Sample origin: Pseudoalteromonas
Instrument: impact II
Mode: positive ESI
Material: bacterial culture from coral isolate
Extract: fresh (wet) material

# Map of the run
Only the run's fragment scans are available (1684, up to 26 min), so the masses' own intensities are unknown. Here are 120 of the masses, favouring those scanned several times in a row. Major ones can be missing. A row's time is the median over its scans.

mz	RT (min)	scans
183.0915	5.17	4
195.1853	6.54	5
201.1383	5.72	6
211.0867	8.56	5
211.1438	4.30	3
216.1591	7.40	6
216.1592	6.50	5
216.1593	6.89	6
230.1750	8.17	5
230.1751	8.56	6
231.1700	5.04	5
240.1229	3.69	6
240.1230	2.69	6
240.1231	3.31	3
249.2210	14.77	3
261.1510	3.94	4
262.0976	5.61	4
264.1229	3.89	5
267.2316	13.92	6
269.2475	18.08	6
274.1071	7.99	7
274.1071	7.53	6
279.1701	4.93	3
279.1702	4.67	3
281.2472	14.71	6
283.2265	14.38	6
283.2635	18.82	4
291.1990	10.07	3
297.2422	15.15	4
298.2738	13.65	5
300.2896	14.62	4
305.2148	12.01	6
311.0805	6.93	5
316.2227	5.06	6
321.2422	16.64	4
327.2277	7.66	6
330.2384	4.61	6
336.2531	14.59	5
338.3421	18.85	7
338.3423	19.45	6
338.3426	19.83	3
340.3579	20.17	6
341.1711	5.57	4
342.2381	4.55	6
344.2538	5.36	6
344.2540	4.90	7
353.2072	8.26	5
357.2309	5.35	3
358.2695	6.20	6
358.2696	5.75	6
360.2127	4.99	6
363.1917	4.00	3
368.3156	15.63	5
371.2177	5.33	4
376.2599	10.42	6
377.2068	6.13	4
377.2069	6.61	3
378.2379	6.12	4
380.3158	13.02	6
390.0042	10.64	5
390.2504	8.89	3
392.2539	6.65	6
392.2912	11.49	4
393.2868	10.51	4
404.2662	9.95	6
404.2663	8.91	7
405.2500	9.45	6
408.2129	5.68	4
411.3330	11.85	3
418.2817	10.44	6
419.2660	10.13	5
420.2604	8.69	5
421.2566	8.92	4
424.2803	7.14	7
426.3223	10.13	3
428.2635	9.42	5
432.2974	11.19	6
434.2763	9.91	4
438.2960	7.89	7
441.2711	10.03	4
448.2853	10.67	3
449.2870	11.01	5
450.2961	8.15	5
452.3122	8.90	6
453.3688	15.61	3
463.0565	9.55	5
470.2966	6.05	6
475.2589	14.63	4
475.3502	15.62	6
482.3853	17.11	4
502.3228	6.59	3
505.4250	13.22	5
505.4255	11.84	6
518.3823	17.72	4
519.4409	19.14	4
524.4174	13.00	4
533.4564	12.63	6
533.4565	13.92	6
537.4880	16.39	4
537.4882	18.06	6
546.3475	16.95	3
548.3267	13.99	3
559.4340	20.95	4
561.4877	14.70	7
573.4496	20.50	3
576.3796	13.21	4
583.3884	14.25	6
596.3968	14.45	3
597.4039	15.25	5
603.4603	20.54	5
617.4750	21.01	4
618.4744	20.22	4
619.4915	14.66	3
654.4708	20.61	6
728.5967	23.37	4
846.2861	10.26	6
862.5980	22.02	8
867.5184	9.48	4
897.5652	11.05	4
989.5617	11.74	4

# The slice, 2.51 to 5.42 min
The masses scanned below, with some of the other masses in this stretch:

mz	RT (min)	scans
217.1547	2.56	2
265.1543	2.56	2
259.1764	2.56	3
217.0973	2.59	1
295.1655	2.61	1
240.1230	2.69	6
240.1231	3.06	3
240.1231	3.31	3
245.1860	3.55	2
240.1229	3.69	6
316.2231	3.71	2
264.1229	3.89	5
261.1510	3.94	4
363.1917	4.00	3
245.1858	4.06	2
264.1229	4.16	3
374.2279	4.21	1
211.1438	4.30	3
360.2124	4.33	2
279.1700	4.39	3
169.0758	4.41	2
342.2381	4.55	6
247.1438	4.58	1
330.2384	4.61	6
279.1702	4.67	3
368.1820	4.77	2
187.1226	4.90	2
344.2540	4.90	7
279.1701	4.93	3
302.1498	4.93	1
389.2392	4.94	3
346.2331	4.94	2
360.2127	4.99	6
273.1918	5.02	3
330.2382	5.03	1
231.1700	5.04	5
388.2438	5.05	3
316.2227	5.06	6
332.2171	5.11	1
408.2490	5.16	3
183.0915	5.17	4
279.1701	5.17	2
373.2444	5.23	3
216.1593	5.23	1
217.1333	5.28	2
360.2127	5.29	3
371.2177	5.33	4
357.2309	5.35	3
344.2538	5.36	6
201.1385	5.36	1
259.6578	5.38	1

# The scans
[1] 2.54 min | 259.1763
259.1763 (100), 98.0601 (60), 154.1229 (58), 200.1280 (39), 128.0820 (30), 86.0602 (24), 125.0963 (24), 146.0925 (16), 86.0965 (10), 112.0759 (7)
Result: C11H23N4O3+; most likely C11H22N4O3 as [M+H]+. No structure assigned.
Chance of each structure for C11H22N4O3 [M+H]+: CC(C)CC(NC(=O)CCCN=C(N)N)C(=O)O (in silico) 0.20 | none of these 0.80
Peak formulas, by exact mass: 259.1763 C11H23N4O3+ precursor | 200.1280 C10H18NO3+ (CH5N3 lost) | 154.1229 C9H16NO+ | 146.0925 C5H12N3O2+ | 128.0820 C5H10N3O+ | 125.0963 C8H13O+ | 112.0759 C6H10NO+ | 98.0601 C5H8NO+ | 86.0965 C5H12N+ | 86.0602 C4H8NO+

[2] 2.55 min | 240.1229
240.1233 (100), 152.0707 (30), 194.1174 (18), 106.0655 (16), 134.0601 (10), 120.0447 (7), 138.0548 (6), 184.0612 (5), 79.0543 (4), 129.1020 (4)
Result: C12H18NO4+; most likely C12H17NO4 as [M+H]+. No structure assigned.
Chance of each structure for C12H17NO4 [M+H]+: CC1=C(C(=O)O)C(C(C)C)C(C(=O)O)=C(C)N1 0.15 | CCCC1C(C(=O)O)=C(C)NC(C)=C1C(=O)O 0.10 | none of these 0.75
Peak formulas, by exact mass: 240.1233 C12H18NO4+ precursor | 194.1174 C11H16NO2+ (CH2O2 lost) | 184.0612 C8H10NO4+ (C4H8 lost) | 152.0707 C8H10NO2+ (C4H8O2 lost) | 138.0548 C7H8NO2+ | 134.0601 C8H8NO+ | 120.0447 C7H6NO+ | 106.0655 C7H8N+ | 79.0543 C6H7+

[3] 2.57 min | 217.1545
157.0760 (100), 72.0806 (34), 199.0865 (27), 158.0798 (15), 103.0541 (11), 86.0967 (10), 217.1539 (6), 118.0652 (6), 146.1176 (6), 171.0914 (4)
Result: Tentative composition C10H21N2O3+. This spectrum alone may not be enough to confirm it.

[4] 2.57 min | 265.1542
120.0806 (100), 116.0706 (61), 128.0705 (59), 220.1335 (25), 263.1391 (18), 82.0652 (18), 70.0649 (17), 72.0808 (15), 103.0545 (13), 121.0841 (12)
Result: C14H21N2O3+; most likely C14H20N2O3 as [M+H]+. No structure assigned.
Peak formulas, by exact mass: 220.1335 C13H18NO2+ (CH3NO lost) | 128.0705 C6H10NO2+ | 120.0806 C8H10N+ | 116.0706 C5H10NO2+ | 103.0545 C8H7+ | 82.0652 C5H8N+ | 72.0808 C4H10N+ | 70.0649 C4H8N+

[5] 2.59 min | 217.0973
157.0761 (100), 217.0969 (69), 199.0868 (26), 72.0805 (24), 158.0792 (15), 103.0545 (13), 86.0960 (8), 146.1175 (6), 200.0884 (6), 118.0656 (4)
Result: C12H13N2O2+; most likely C12H12N2O2 as [M+H]+. No structure assigned. Likely class: Azoles.
Chance of each structure for C12H12N2O2 [M+H]+: 3-(5-phenyl-1H-imidazol-2-yl)propanoic acid, O=C(O)CCc1ncc(-c2ccccc2)[nH]1 0.44 | none of these 0.56
Peak formulas, by exact mass: 217.0969 C12H13N2O2+ precursor | 199.0868 C12H11N2O+ (H2O lost) | 157.0761 C10H9N2+ (C2H4O2 lost) | 118.0656 C8H8N+ (C4H5NO2 lost) | 103.0545 C8H7+

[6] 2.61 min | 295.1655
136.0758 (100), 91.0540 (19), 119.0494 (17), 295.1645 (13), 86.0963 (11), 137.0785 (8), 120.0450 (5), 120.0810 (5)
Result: H-Tyr-Leu-OH, CC(C)CC(NC(=O)C(N)Cc1ccc(O)cc1)C(=O)O or a close isomer (C15H22N2O4, [M+H]+).
Chance of each structure for C15H22N2O4 [M+H]+: H-Tyr-Leu-OH, CC(C)CC(NC(=O)C(N)Cc1ccc(O)cc1)C(=O)O 0.40 | H-Tyr-Ile-OH, CCC(C)C(NC(=O)C(N)Cc1ccc(O)cc1)C(=O)O 0.09 | none of these 0.51
Peak formulas, by exact mass: 295.1645 C15H23N2O4+ precursor | 136.0758 C8H10NO+ | 120.0810 C8H10N+ | 120.0450 C7H6NO+ | 119.0494 C8H7O+ | 91.0540 C7H7+ | 86.0963 C5H12N+

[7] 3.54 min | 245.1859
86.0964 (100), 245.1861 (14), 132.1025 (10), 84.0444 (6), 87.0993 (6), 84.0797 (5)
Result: [M+H]+ of C12H24N2O3; probably H-Ile-Leu-OH, CCC(C)C(N)C(=O)NC(CC(C)C)C(=O)O or a near isomer. Likely class: Carboxylic acids and derivatives.
Peak formulas, by exact mass: 245.1861 C12H25N2O3+ precursor | 132.1025 C6H14NO2+ | 86.0964 C5H12N+ | 84.0797 C5H10N+ | 84.0444 C4H6NO+

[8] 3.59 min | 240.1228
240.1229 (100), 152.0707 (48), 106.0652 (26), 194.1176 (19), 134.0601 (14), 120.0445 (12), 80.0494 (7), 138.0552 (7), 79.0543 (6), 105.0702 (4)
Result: C12H18NO4+; most likely C12H17NO4 as [M+H]+. No structure assigned.
Chance of each structure for C12H17NO4 [M+H]+: CC1=C(C(=O)O)C(C(C)C)C(C(=O)O)=C(C)N1 0.15 | CCCC1C(C(=O)O)=C(C)NC(C)=C1C(=O)O 0.10 | none of these 0.75
Peak formulas, by exact mass: 240.1229 C12H18NO4+ precursor | 194.1176 C11H16NO2+ (CH2O2 lost) | 152.0707 C8H10NO2+ (C4H8O2 lost) | 138.0552 C7H8NO2+ | 134.0601 C8H8NO+ | 120.0445 C7H6NO+ | 106.0652 C7H8N+ | 105.0702 C8H9+ | 80.0494 C5H6N+ | 79.0543 C6H7+

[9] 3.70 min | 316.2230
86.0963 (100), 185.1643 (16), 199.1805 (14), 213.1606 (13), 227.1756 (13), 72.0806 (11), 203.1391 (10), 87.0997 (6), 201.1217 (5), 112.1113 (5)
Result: C15H30N3O4+; most likely C15H29N3O4 as [M+H]+. No structure assigned. Likely class: Polypeptides.
Peak formulas, by exact mass: 227.1756 C12H23N2O2+ (C3H7NO2 lost) | 203.1391 C9H19N2O3+ | 199.1805 C11H23N2O+ | 185.1643 C10H21N2O+ | 112.1113 C7H14N+ | 86.0963 C5H12N+ | 72.0806 C4H10N+

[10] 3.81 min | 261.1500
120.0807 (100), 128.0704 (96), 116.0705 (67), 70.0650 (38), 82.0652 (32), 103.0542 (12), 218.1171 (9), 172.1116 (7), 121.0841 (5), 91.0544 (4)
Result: Small ions: 103.0542 C8H7+. Formula: undetermined. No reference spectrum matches.

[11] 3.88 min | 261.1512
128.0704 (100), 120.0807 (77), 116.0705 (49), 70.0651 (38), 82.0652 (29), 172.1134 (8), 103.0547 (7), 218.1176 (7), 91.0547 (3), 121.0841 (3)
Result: Formula: undetermined. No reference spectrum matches.

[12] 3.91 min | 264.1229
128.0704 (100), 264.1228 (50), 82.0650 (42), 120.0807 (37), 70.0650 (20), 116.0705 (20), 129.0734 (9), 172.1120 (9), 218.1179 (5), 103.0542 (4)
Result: C14H18NO4+; most likely C14H17NO4 as [M+H]+. No structure assigned. Likely class: Carboxylic acids and derivatives.
Chance of each structure for C14H17NO4 [M+H]+: O=C(O)C(CN1CCCC1C(=O)O)c1ccccc1 (in silico) 0.09 | O=C(O)C1CCCN1C(Cc1ccccc1)C(=O)O 0.04 | none of these 0.87
Peak formulas, by exact mass: 264.1228 C14H18NO4+ precursor | 218.1179 C13H16NO2+ (CH2O2 lost) | 172.1120 C12H14N+ (C2H4O4 lost) | 128.0704 C6H10NO2+ | 120.0807 C8H10N+ | 116.0705 C5H10NO2+ | 103.0542 C8H7+ | 82.0650 C5H8N+ | 70.0650 C4H8N+

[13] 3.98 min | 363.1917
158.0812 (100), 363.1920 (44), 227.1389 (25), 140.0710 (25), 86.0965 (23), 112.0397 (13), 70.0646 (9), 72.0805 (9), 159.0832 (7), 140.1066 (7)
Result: C19H27N2O5+; most likely C19H26N2O5 as [M+H]+. No structure assigned.
Peak formulas, by exact mass: 363.1920 C19H27N2O5+ precursor | 227.1389 C11H19N2O3+ | 158.0812 C7H12NO3+ | 140.1066 C8H14NO+ | 140.0710 C7H10NO2+ | 112.0397 C5H6NO2+ | 86.0965 C5H12N+ | 72.0805 C4H10N+ | 70.0646 C4H8N+

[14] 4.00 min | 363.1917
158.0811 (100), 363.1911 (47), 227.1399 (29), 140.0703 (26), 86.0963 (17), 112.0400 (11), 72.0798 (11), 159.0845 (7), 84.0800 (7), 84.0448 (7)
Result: C19H27N2O5+; most likely C19H26N2O5 as [M+H]+. No structure assigned.
Peak formulas, by exact mass: 363.1911 C19H27N2O5+ precursor | 227.1399 C11H19N2O3+ | 158.0811 C7H12NO3+ | 140.0703 C7H10NO2+ | 112.0400 C5H6NO2+ | 86.0963 C5H12N+ | 84.0800 C5H10N+ | 84.0448 C4H6NO+ | 72.0798 C4H10N+

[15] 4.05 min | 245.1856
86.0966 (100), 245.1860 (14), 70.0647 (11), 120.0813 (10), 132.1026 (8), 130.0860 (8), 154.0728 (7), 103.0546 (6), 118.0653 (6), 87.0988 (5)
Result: [M+H]+ of C12H24N2O3; probably H-Ile-Leu-OH, CCC(C)C(N)C(=O)NC(CC(C)C)C(=O)O or a near isomer.
Peak formulas, by exact mass: 245.1860 C12H25N2O3+ precursor | 132.1026 C6H14NO2+ | 130.0860 C6H12NO2+ | 120.0813 C8H10N+ | 118.0653 C8H8N+ | 103.0546 C8H7+ | 86.0966 C5H12N+ | 70.0647 C4H8N+

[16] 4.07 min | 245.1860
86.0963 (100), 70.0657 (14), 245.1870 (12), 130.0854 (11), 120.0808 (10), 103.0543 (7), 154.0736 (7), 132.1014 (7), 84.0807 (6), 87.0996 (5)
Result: Tentatively H-Leu-Ile-OH, CCC(C)C(NC(=O)C(N)CC(C)C)C(=O)O or a related isomer (C12H24N2O3, [M+H]+).
Peak formulas, by exact mass: 245.1870 C12H25N2O3+ precursor | 132.1014 C6H14NO2+ | 130.0854 C6H12NO2+ | 120.0808 C8H10N+ | 103.0543 C8H7+ | 86.0963 C5H12N+ | 84.0807 C5H10N+ | 70.0657 C4H8N+

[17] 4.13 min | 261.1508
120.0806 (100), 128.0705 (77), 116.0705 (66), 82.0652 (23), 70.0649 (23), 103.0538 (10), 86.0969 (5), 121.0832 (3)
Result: Formula: undetermined. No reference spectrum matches.

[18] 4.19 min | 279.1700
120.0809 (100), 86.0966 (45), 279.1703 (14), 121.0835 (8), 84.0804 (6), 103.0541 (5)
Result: Tentatively H-Phe-Leu-OH, CC(C)CC(NC(=O)C(N)Cc1ccccc1)C(=O)O or a related isomer (C15H22N2O3, [M+H]+).
Peak formulas, by exact mass: 279.1703 C15H23N2O3+ precursor | 120.0809 C8H10N+ | 103.0541 C8H7+ | 86.0966 C5H12N+ | 84.0804 C5H10N+

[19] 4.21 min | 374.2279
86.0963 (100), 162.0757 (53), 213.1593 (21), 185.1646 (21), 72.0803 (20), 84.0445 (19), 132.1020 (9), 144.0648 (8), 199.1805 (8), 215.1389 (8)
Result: C17H32N3O6+; most likely C17H31N3O6 as [M+H]+. No structure assigned.
Peak formulas, by exact mass: 215.1389 C10H19N2O3+ | 213.1593 C11H21N2O2+ | 199.1805 C11H23N2O+ | 185.1646 C10H21N2O+ | 162.0757 C6H12NO4+ | 144.0648 C6H10NO3+ | 132.1020 C6H14NO2+ | 86.0963 C5H12N+ | 84.0445 C4H6NO+ | 72.0803 C4H10N+

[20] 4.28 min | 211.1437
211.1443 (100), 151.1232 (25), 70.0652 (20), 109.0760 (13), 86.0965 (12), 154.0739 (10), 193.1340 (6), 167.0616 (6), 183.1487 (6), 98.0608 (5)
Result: Tentatively Cyclo(proline-leucine), CC(C)CC1NC(=O)C2CCCN2C1=O or a related isomer (C11H18N2O2, [M+H]+). Likely class: Carboxylic acids and derivatives.
Peak formulas, by exact mass: 211.1443 C11H19N2O2+ precursor | 193.1340 C11H17N2O+ (H2O lost) | 183.1487 C10H19N2O+ (CO lost) | 154.0739 C7H10N2O2+• | 151.1232 C9H15N2+ (C2H4O2 lost) | 109.0760 C6H9N2+ | 98.0608 C5H8NO+ | 86.0965 C5H12N+ | 70.0652 C4H8N+

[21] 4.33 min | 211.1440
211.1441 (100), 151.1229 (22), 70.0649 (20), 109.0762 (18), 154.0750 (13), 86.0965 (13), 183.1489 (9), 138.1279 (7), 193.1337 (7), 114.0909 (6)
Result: Tentatively Cyclo(proline-leucine), CC(C)CC1NC(=O)C2CCCN2C1=O or a related isomer (C11H18N2O2, [M+H]+).
Peak formulas, by exact mass: 211.1441 C11H19N2O2+ precursor | 193.1337 C11H17N2O+ (H2O lost) | 183.1489 C10H19N2O+ (CO lost) | 151.1229 C9H15N2+ (C2H4O2 lost) | 138.1279 C9H16N+ (C2H3NO2 lost) | 114.0909 C6H12NO+ (C5H7NO lost) | 109.0762 C6H9N2+ | 86.0965 C5H12N+ | 70.0649 C4H8N+

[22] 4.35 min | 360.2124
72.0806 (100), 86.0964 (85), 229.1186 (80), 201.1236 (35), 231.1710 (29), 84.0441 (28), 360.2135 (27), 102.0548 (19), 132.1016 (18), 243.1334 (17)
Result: C16H30N3O6+; most likely C16H29N3O6 as [M+H]+. No structure assigned.
Chance of each structure for C16H29N3O6 [M+H]+: Val-Glu-Ile, CCC(C)C(NC(=O)C(CCC(=O)O)NC(=O)C(N)C(C)C)C(=O)O 0.07 | Glu-Val-Ile, CCC(C)C(NC(=O)C(NC(=O)C(N)CCC(=O)O)C(C)C)C(=O)O 0.03 | none of these 0.90
Peak formulas, by exact mass: 360.2135 C16H30N3O6+ precursor | 243.1334 C11H19N2O4+ | 231.1710 C11H23N2O3+ | 229.1186 C10H17N2O4+ | 201.1236 C9H17N2O3+ | 132.1016 C6H14NO2+ | 102.0548 C4H8NO2+ | 86.0964 C5H12N+ | 84.0441 C4H6NO+ | 72.0806 C4H10N+

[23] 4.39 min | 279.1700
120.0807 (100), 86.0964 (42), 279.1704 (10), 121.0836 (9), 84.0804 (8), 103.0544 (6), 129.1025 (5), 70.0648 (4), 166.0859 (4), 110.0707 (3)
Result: Tentatively H-Phe-Leu-OH, CC(C)CC(NC(=O)C(N)Cc1ccccc1)C(=O)O or a related isomer (C15H22N2O3, [M+H]+).
Peak formulas, by exact mass: 279.1704 C15H23N2O3+ precursor | 129.1025 C6H13N2O+ | 120.0807 C8H10N+ | 103.0544 C8H7+ | 86.0964 C5H12N+ | 84.0804 C5H10N+ | 70.0648 C4H8N+

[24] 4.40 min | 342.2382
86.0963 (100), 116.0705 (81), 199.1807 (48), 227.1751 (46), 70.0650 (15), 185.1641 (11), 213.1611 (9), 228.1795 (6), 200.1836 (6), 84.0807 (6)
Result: Tentatively Ile-Ile-Pro, CCC(C)C(N)C(=O)NC(C(=O)N1CCCC1C(=O)O)C(C)CC or a related isomer (C17H31N3O4, [M+H]+).
Chance of each structure for C17H31N3O4 [M+H]+: Ile-Ile-Pro, CCC(C)C(N)C(=O)NC(C(=O)N1CCCC1C(=O)O)C(C)CC 0.25 | Ile-Leu-Pro, CCC(C)C(N)C(=O)NC(CC(C)C)C(=O)N1CCCC1C(=O)O 0.08 | Leu-Ile-Pro, CCC(C)C(NC(=O)C(N)CC(C)C)C(=O)N1CCCC1C(=O)O 0.05 | Leu-Leu-Pro, CC(C)CC(N)C(=O)NC(CC(C)C)C(=O)N1CCCC1C(=O)O 0.05 | none of these 0.57
Peak formulas, by exact mass: 227.1751 C12H23N2O2+ | 199.1807 C11H23N2O+ | 185.1641 C10H21N2O+ | 116.0705 C5H10NO2+ | 86.0963 C5H12N+ | 84.0807 C5H10N+ | 70.0650 C4H8N+

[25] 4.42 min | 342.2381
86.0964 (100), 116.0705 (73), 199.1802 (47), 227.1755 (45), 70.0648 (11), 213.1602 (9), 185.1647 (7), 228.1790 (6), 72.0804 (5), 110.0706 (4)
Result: Tentatively Ile-Ile-Pro, CCC(C)C(N)C(=O)NC(C(=O)N1CCCC1C(=O)O)C(C)CC or a related isomer (C17H31N3O4, [M+H]+).
Chance of each structure for C17H31N3O4 [M+H]+: Ile-Ile-Pro, CCC(C)C(N)C(=O)NC(C(=O)N1CCCC1C(=O)O)C(C)CC 0.25 | Ile-Leu-Pro, CCC(C)C(N)C(=O)NC(CC(C)C)C(=O)N1CCCC1C(=O)O 0.08 | Leu-Ile-Pro, CCC(C)C(NC(=O)C(N)CC(C)C)C(=O)N1CCCC1C(=O)O 0.05 | Leu-Leu-Pro, CC(C)CC(N)C(=O)NC(CC(C)C)C(=O)N1CCCC1C(=O)O 0.05 | none of these 0.57
Peak formulas, by exact mass: 227.1755 C12H23N2O2+ | 213.1602 C11H21N2O2+ | 199.1802 C11H23N2O+ | 185.1647 C10H21N2O+ | 116.0705 C5H10NO2+ | 110.0706 C5H8N3+ | 86.0964 C5H12N+ | 72.0804 C4H10N+ | 70.0648 C4H8N+

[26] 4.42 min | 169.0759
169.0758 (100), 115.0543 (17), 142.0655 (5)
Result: [M+H]+ of C11H8N2; best candidate, uncertain: Norharman, c1ccc2c(c1)[nH]c1cnccc12.
Chance of each structure for C11H8N2 [M+H]+: Norharman, c1ccc2c(c1)[nH]c1cnccc12 0.54 | 5-Carboline, c1ccc2c(c1)[nH]c1ccncc12 0.04 | none of these 0.42
Peak formulas, by exact mass: 169.0758 C11H9N2+ precursor | 142.0655 C10H8N+ (HCN lost) | 115.0543 C9H7+ (C2H2N2 lost)

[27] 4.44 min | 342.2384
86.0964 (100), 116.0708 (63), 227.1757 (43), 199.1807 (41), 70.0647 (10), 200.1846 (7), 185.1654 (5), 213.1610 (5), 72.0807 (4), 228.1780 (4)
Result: Tentatively Ile-Ile-Pro, CCC(C)C(N)C(=O)NC(C(=O)N1CCCC1C(=O)O)C(C)CC or a related isomer (C17H31N3O4, [M+H]+). Likely class: Carboxylic acids and derivatives.
Chance of each structure for C17H31N3O4 [M+H]+: Ile-Ile-Pro, CCC(C)C(N)C(=O)NC(C(=O)N1CCCC1C(=O)O)C(C)CC 0.25 | Ile-Leu-Pro, CCC(C)C(N)C(=O)NC(CC(C)C)C(=O)N1CCCC1C(=O)O 0.08 | Leu-Ile-Pro, CCC(C)C(NC(=O)C(N)CC(C)C)C(=O)N1CCCC1C(=O)O 0.05 | Leu-Leu-Pro, CC(C)CC(N)C(=O)NC(CC(C)C)C(=O)N1CCCC1C(=O)O 0.05 | none of these 0.57
Peak formulas, by exact mass: 227.1757 C12H23N2O2+ | 199.1807 C11H23N2O+ | 185.1654 C10H21N2O+ | 116.0708 C5H10NO2+ | 86.0964 C5H12N+ | 72.0807 C4H10N+ | 70.0647 C4H8N+

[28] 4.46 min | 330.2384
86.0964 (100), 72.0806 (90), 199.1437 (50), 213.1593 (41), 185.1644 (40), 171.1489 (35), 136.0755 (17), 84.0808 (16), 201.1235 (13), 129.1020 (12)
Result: C16H32N3O4+; most likely C16H31N3O4 as [M+H]+. No structure assigned.
Chance of each structure for C16H31N3O4 [M+H]+: Leu-Val-Val, CC(C)CC(N)C(=O)NC(C(=O)NC(C(=O)O)C(C)C)C(C)C 0.11 | Ile-Val-Val, CCC(C)C(N)C(=O)NC(C(=O)NC(C(=O)O)C(C)C)C(C)C 0.05 | Val-Ile-Val, CCC(C)C(NC(=O)C(N)C(C)C)C(=O)NC(C(=O)O)C(C)C 0.05 | Val-Leu-Val, CC(C)CC(NC(=O)C(N)C(C)C)C(=O)NC(C(=O)O)C(C)C 0.03 | none of these 0.76
Peak formulas, by exact mass: 213.1593 C11H21N2O2+ | 201.1235 C9H17N2O3+ | 199.1437 C10H19N2O2+ | 185.1644 C10H21N2O+ | 171.1489 C9H19N2O+ | 136.0755 C8H10NO+ | 129.1020 C6H13N2O+ | 86.0964 C5H12N+ | 84.0808 C5H10N+ | 72.0806 C4H10N+

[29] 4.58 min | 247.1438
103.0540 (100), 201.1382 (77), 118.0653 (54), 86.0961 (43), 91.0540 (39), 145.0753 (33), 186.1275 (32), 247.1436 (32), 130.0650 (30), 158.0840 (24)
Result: Composition C14H19N2O2+; not identified further.
Peak formulas, by exact mass: 247.1436 C14H19N2O2+ precursor | 201.1382 C13H17N2+ (CH2O2 lost) | 186.1275 C13H16N+ (CH3NO2 lost) | 158.0840 C10H10N2+• | 145.0753 C9H9N2+ | 130.0650 C9H8N+ | 118.0653 C8H8N+ | 103.0540 C8H7+ | 91.0540 C7H7+ | 86.0961 C5H12N+

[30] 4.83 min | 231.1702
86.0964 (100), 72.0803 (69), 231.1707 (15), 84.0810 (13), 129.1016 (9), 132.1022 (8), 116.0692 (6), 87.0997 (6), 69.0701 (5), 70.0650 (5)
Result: C11H23N2O3+; most likely C11H22N2O3 as [M+H]+. No structure assigned.
Peak formulas, by exact mass: 231.1707 C11H23N2O3+ precursor | 132.1022 C6H14NO2+ (C5H9NO lost) | 129.1016 C6H13N2O+ | 86.0964 C5H12N+ | 84.0810 C5H10N+ | 72.0803 C4H10N+ | 70.0650 C4H8N+ | 69.0701 C5H9+

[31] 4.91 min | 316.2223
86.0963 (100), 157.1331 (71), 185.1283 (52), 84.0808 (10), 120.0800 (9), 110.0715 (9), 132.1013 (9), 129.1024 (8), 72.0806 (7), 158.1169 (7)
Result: C15H30N3O4+; most likely C15H29N3O4 as [M+H]+. No structure assigned.
Chance of each structure for C15H29N3O4 [M+H]+: Ala-Ile-Ile, CCC(C)C(NC(=O)C(NC(=O)C(C)N)C(C)CC)C(=O)O 0.08 | Ala-Ile-Leu, CCC(C)C(NC(=O)C(C)N)C(=O)NC(CC(C)C)C(=O)O 0.06 | Ala-Leu-Ile, CCC(C)C(NC(=O)C(CC(C)C)NC(=O)C(C)N)C(=O)O 0.05 | Ala-Leu-Leu, CC(C)CC(NC(=O)C(CC(C)C)NC(=O)C(C)N)C(=O)O 0.03 | none of these 0.78
Peak formulas, by exact mass: 185.1283 C9H17N2O2+ | 158.1169 C8H16NO2+ | 157.1331 C8H17N2O+ | 132.1013 C6H14NO2+ | 129.1024 C6H13N2O+ | 120.0800 C8H10N+ | 110.0715 C5H8N3+ | 86.0963 C5H12N+ | 84.0808 C5H10N+ | 72.0806 C4H10N+

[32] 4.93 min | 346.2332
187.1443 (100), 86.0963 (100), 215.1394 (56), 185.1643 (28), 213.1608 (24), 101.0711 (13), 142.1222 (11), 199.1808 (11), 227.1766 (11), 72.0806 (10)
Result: C16H32N3O5+; most likely C16H31N3O5 as [M+H]+. No structure assigned.
Chance of each structure for C16H31N3O5 [M+H]+: Thr-Ile-Ile, CCC(C)C(NC(=O)C(NC(=O)C(N)C(C)O)C(C)CC)C(=O)O 0.13 | Thr-Ile-Leu, CCC(C)C(NC(=O)C(N)C(C)O)C(=O)NC(CC(C)C)C(=O)O 0.07 | Thr-Leu-Ile, CCC(C)C(NC(=O)C(CC(C)C)NC(=O)C(N)C(C)O)C(=O)O 0.05 | none of these 0.75
Peak formulas, by exact mass: 215.1394 C10H19N2O3+ | 199.1808 C11H23N2O+ | 187.1443 C9H19N2O2+ | 185.1643 C10H21N2O+ | 142.1222 C8H16NO+ | 101.0711 C4H9N2O+ | 86.0963 C5H12N+ | 72.0806 C4H10N+

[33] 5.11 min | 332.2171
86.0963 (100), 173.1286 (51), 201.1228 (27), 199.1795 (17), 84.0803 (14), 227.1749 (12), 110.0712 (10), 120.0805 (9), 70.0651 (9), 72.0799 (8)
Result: C15H30N3O5+; most likely C15H29N3O5 as [M+H]+. No structure assigned.
Chance of each structure for C15H29N3O5 [M+H]+: Ile-Ser-Ile, CCC(C)C(N)C(=O)NC(CO)C(=O)NC(C(=O)O)C(C)CC 0.11 | Leu-Ser-Leu, CC(C)CC(N)C(=O)NC(CO)C(=O)NC(CC(C)C)C(=O)O 0.06 | Ile-Ser-Leu, CCC(C)C(N)C(=O)NC(CO)C(=O)NC(CC(C)C)C(=O)O 0.04 | Leu-Ser-Ile, CCC(C)C(NC(=O)C(CO)NC(=O)C(N)CC(C)C)C(=O)O 0.04 | none of these 0.75
Peak formulas, by exact mass: 227.1749 C12H23N2O2+ | 201.1228 C9H17N2O3+ | 199.1795 C11H23N2O+ | 173.1286 C8H17N2O2+ | 120.0805 C8H10N+ | 110.0712 C5H8N3+ | 86.0963 C5H12N+ | 84.0803 C5H10N+ | 72.0799 C4H10N+ | 70.0651 C4H8N+

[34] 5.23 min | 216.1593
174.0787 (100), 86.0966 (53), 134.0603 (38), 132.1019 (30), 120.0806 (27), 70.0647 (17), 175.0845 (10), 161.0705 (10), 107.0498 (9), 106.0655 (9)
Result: Tentative composition C11H22NO3+. Some main peaks are unassigned, so the spectrum may be mixed.

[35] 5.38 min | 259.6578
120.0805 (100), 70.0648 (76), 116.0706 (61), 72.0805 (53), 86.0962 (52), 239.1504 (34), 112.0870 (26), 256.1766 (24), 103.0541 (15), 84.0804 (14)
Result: Formula: undetermined. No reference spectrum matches.

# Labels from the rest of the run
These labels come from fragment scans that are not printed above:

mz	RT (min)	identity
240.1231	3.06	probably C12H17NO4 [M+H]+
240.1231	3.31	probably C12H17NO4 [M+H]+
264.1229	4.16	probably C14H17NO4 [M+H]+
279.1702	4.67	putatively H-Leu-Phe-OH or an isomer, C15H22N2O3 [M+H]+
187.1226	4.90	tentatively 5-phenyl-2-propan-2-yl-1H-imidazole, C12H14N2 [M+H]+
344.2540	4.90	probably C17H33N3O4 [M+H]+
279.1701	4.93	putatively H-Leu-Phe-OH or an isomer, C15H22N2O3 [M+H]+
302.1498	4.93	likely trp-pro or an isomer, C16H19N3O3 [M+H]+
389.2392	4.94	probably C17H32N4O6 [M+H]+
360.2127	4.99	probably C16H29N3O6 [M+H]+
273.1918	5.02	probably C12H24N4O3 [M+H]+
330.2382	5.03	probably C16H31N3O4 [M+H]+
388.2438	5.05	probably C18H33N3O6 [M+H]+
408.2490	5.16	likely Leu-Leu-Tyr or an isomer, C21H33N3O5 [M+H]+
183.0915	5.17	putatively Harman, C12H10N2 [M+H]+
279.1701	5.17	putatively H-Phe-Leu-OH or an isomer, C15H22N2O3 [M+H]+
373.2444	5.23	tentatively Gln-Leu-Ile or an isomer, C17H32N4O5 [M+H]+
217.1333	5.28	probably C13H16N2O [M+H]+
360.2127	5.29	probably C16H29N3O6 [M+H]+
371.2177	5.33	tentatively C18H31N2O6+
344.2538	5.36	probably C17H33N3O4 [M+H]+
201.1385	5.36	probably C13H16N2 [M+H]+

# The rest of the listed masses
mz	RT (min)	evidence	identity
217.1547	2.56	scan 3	tentatively C10H21N2O3+
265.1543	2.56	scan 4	probably C14H20N2O3 [M+H]+
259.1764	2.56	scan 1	probably C11H22N4O3 [M+H]+
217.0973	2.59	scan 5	probably C12H12N2O2 [M+H]+
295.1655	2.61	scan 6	H-Tyr-Leu-OH or an isomer, C15H22N2O4 [M+H]+
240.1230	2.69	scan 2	probably C12H17NO4 [M+H]+
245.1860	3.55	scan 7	likely H-Ile-Leu-OH or an isomer, C12H24N2O3 [M+H]+
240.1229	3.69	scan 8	probably C12H17NO4 [M+H]+
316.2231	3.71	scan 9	probably C15H29N3O4 [M+H]+
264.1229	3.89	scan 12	probably C14H17NO4 [M+H]+
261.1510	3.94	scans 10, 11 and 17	not assigned
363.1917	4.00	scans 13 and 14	probably C19H26N2O5 [M+H]+
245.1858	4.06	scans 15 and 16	likely H-Ile-Leu-OH or an isomer, C12H24N2O3 [M+H]+
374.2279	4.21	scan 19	probably C17H31N3O6 [M+H]+
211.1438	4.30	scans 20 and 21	tentatively Cyclo(proline-leucine) or an isomer, C11H18N2O2 [M+H]+
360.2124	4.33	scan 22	probably C16H29N3O6 [M+H]+
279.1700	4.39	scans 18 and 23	tentatively H-Phe-Leu-OH or an isomer, C15H22N2O3 [M+H]+
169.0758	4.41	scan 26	tentatively Norharman, C11H8N2 [M+H]+
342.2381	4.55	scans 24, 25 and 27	tentatively Ile-Ile-Pro or an isomer, C17H31N3O4 [M+H]+
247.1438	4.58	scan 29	C14H19N2O2+
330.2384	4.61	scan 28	probably C16H31N3O4 [M+H]+
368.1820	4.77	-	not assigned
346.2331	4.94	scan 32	probably C16H31N3O5 [M+H]+
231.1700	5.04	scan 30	probably C11H22N2O3 [M+H]+
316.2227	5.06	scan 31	probably C15H29N3O4 [M+H]+
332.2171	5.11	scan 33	probably C15H29N3O5 [M+H]+
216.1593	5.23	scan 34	tentatively C11H22NO3+ (the spectrum may be mixed)
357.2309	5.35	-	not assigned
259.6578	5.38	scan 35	not assigned